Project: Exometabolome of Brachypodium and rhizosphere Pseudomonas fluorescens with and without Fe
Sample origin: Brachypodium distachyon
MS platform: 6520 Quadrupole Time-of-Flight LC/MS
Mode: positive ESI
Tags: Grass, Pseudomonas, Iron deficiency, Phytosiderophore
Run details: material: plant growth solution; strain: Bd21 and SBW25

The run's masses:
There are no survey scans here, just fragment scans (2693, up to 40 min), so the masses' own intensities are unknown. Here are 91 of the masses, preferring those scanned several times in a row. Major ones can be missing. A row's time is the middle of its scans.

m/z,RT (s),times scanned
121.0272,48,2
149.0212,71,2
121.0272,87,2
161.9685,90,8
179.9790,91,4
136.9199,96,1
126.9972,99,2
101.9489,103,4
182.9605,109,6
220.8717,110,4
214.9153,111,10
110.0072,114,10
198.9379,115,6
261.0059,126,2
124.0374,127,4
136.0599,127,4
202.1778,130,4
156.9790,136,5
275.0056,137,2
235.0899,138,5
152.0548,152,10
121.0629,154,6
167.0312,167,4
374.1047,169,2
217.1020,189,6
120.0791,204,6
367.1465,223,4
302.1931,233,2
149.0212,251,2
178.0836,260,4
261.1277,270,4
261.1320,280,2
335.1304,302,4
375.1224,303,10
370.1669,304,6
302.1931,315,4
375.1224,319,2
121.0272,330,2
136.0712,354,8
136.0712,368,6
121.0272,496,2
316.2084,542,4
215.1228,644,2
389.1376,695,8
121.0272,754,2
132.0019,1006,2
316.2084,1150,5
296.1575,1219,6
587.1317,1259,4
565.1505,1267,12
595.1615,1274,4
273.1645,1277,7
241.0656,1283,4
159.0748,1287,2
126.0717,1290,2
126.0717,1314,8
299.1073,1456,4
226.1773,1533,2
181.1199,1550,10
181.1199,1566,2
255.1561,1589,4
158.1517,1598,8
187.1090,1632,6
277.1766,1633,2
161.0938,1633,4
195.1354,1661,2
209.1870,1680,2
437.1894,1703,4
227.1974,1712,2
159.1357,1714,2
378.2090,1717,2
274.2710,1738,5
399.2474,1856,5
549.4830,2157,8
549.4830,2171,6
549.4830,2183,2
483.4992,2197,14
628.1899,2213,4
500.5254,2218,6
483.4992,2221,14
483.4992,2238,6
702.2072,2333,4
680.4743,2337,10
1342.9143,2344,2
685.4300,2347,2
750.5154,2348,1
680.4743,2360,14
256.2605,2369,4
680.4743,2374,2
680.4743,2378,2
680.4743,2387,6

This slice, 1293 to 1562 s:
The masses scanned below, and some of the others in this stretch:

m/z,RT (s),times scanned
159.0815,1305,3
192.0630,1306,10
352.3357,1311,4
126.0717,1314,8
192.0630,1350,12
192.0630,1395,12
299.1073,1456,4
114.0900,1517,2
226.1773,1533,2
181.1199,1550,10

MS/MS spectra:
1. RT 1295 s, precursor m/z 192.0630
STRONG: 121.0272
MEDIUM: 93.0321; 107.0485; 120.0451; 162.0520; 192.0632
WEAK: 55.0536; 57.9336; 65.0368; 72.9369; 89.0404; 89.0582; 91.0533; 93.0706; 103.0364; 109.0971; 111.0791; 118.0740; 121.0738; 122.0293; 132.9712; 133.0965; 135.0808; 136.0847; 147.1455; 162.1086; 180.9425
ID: Tentative composition C10H10NO3+.
Peaks: m/z 55.0536 C4H7+; m/z 91.0533 C7H7+; m/z 93.0321 C6H5O+; m/z 107.0485 C7H7O+; m/z 121.0272 C7H5O2+; m/z 192.0632 C10H10NO3+ precursor

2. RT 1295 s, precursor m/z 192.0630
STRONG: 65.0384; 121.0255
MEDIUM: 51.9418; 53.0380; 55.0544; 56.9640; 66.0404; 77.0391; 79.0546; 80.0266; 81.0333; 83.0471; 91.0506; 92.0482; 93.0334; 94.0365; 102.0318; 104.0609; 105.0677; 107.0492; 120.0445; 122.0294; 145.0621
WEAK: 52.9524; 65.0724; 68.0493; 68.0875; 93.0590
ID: Tentative composition C10H10NO3+. A better scan would help confirm this.

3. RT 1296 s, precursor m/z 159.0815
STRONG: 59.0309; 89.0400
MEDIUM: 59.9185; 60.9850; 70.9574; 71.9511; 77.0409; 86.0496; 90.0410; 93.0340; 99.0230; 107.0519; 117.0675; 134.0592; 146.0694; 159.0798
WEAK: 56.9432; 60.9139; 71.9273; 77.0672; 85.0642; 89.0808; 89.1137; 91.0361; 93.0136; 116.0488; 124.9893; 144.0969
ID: Unassigned.

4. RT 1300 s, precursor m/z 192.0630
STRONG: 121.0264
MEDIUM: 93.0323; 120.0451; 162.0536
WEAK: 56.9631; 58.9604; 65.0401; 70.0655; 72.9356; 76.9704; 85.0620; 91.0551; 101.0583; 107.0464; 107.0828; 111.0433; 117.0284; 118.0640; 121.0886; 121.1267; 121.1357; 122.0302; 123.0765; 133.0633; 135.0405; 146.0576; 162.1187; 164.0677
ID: C10H10NO3+; most likely C10H9NO3 as [M+H]+. No structure assigned. A better scan would help confirm this.
Peaks: m/z 93.0323 C6H5O+; m/z 111.0433 C6H7O2+; m/z 118.0640 C8H8N+; m/z 121.0264 C7H5O2+; m/z 133.0633 C9H9O+; m/z 162.0536 C9H8NO2+

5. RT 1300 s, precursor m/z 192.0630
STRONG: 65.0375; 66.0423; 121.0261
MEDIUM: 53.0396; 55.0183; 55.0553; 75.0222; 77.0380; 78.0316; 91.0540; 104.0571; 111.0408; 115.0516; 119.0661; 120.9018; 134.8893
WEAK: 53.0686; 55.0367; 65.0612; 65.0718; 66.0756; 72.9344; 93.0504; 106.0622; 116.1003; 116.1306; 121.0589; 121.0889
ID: Tentative composition C10H10NO3+. A better scan would help confirm this.

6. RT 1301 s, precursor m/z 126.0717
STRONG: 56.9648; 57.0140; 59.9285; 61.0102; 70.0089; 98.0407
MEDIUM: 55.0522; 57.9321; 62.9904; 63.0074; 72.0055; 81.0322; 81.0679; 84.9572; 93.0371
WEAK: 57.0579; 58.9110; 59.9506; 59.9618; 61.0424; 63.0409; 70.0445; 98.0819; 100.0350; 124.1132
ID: Reads as inorganic or metal-containing ion. A better scan would help confirm this.

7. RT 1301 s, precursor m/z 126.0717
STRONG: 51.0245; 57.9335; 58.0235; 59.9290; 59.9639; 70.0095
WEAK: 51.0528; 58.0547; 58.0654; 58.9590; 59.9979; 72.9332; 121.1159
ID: Reads as inorganic or metal-containing ion. A better scan would help confirm this.

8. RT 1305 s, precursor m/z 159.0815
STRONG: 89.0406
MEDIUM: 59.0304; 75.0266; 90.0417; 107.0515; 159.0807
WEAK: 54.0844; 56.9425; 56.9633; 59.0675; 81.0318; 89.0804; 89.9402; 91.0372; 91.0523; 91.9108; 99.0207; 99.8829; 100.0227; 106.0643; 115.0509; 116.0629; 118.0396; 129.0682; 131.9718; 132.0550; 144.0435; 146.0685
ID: No annotation.

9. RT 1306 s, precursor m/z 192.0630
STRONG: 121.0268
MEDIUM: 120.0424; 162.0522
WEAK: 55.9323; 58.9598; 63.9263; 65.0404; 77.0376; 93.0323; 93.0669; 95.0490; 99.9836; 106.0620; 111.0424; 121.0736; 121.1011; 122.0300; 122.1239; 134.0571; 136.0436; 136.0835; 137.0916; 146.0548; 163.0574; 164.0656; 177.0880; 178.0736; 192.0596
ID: Tentative composition C10H10NO3+.
Peaks: m/z 77.0376 C6H5+; m/z 93.0323 C6H5O+; m/z 95.0490 C6H7O+; m/z 111.0424 C6H7O2+; m/z 120.0424 C7H6NO+; m/z 121.0268 C7H5O2+

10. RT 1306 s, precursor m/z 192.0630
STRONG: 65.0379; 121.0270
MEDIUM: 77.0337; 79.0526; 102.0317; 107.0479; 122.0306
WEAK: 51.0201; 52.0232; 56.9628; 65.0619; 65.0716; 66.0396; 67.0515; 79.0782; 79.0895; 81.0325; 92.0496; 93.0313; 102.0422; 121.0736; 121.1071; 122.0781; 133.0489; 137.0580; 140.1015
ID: Tentative composition C10H10NO3+. The call may need more than this one scan.
Peaks: m/z 65.0379 C5H5+; m/z 79.0526 C6H7+; m/z 81.0325 C5H5O+; m/z 92.0496 C6H6N+; m/z 107.0479 C7H7O+; m/z 121.0270 C7H5O2+; m/z 137.0580 C8H9O2+

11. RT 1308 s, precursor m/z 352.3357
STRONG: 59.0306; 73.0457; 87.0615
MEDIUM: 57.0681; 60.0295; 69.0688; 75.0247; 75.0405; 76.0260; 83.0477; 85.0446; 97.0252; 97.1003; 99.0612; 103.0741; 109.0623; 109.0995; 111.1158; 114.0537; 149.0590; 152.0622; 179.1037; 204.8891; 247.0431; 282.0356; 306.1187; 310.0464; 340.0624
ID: By mass alone: 114.0537 C5H8NO2+, 111.1158 C8H15+, 97.1003 C7H13+, 69.0688 C5H9+.

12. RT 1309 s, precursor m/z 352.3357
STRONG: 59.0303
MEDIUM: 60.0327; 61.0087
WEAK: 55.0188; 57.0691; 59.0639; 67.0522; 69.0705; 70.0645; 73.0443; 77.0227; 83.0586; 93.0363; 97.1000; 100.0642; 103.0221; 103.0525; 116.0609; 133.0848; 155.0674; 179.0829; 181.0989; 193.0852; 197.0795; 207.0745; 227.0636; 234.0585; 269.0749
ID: By mass alone: 97.1000 C7H13+, 77.0227 C2H5O3+, 70.0645 C4H8N+, 57.0691 C4H9+.

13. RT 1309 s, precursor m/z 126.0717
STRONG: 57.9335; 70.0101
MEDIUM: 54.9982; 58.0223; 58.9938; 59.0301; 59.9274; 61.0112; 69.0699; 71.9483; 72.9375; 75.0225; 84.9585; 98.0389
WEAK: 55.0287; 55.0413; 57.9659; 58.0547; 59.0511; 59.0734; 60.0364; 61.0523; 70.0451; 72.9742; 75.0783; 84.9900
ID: Reads as inorganic or metal-containing ion. A better scan would help confirm this.

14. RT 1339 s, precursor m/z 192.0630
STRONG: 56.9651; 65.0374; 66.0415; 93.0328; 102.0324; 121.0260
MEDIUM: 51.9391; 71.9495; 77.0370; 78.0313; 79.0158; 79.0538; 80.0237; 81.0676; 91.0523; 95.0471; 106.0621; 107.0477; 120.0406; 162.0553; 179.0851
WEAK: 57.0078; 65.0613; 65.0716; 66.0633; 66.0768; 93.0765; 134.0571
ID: Tentative composition C10H10NO3+. The call may need more than this one scan. Much of the strong signal is not assigned to this ion.

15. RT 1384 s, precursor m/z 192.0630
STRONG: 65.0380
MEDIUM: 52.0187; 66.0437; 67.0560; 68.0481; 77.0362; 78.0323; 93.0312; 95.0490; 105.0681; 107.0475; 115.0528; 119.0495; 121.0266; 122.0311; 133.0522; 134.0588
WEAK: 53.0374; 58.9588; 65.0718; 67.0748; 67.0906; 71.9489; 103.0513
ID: Tentative composition C10H10NO3+. A better scan would help confirm this.
Peaks: m/z 52.0187 C3H2N+; m/z 53.0374 C4H5+; m/z 65.0380 C5H5+; m/z 68.0481 C4H6N+; m/z 78.0323 C5H4N+; m/z 95.0490 C6H7O+; m/z 105.0681 C8H9+; m/z 107.0475 C7H7O+; m/z 115.0528 C9H7+; m/z 121.0266 C7H5O2+; m/z 133.0522 C8H7NO+•; m/z 134.0588 C8H8NO+

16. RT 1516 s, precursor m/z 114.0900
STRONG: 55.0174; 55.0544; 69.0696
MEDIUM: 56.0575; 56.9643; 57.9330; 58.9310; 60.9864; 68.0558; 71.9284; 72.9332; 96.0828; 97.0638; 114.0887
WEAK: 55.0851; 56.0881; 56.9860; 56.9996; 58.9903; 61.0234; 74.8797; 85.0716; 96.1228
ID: The ion is C6H12NO+.
Peaks: m/z 55.0174 C3H3O+; m/z 55.0544 C4H7+; m/z 69.0696 C5H9+; m/z 97.0638 C6H9O+

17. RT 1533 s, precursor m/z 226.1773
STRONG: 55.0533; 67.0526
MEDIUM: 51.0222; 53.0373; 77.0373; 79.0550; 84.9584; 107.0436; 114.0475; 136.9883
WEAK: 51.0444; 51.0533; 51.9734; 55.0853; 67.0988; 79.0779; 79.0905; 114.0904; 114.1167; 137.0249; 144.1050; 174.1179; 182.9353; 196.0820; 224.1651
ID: Tentative composition C13H24NO2+.

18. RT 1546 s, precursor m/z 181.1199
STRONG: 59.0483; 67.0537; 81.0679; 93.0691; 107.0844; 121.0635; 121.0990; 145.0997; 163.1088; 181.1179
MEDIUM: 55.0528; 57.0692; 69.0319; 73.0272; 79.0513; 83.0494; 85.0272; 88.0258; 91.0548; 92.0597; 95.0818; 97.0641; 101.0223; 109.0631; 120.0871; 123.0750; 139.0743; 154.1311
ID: C11H17O2+; most likely C11H16O2 as [M+H]+. No structure assigned.
Peaks: m/z 55.0528 C4H7+; m/z 57.0692 C4H9+; m/z 59.0483 C3H7O+; m/z 67.0537 C5H7+; m/z 69.0319 C4H5O+; m/z 73.0272 C3H5O2+; m/z 83.0494 C5H7O+; m/z 85.0272 C4H5O2+; m/z 93.0691 C7H9+; m/z 97.0641 C6H9O+; m/z 107.0844 C8H11+; m/z 109.0631 C7H9O+; m/z 121.0635 C8H9O+; m/z 139.0743 C8H11O2+; m/z 145.0997 C11H13+
Structure candidates for C11H16O2 [M+H]+, most likely first: Dihydroactinidiolide, CC1(C)CCCC2(C)OC(=O)C=C12 (0.45); 4-methyl-1-oxaspiro[5.5]undec-3-en-2-one, CC1=CC(=O)OC2(CCCCC2)C1 (0.08); CC1=C(C)C2(C)CC(=O)OC2(C)C1 (0.05); 2,2-dimethyl-5-[(E)-pent-2-en-2-yl]furan-3-one, CCC=C(C)C1=CC(=O)C(C)(C)O1 (0.03); other (0.39)

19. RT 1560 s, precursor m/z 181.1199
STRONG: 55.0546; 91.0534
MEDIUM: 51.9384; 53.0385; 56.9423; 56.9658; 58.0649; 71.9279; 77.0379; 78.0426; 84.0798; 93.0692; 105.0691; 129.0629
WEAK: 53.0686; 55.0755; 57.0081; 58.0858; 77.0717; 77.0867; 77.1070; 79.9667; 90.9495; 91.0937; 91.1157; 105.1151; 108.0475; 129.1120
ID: By mass alone: 105.0691 C8H9+, 93.0692 C7H9+, 91.0534 C7H7+, 77.0379 C6H5+, 58.0649 C3H8N+, 55.0546 C4H7+.

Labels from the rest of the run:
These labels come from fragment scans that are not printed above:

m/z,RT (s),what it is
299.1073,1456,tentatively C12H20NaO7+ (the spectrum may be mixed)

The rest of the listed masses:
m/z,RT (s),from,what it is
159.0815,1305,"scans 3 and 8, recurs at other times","unlabelled (perhaps background, or a peak's tail)"
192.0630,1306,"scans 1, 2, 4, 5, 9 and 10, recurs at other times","probably C10H9NO3 [M+H]+ (perhaps background, or a peak's tail)"
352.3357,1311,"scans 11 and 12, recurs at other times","unlabelled (perhaps background, or a peak's tail)"
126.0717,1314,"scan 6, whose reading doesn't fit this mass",unlabelled
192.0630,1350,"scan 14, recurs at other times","tentatively C10H10NO3+ (the spectrum may be mixed) (perhaps background, or a peak's tail)"
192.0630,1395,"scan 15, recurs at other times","tentatively C10H10NO3+ (perhaps background, or a peak's tail)"
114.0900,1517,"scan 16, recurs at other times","C6H12NO+ (perhaps background, or a peak's tail)"
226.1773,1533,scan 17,tentatively C13H24NO2+
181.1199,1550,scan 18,probably C11H16O2 [M+H]+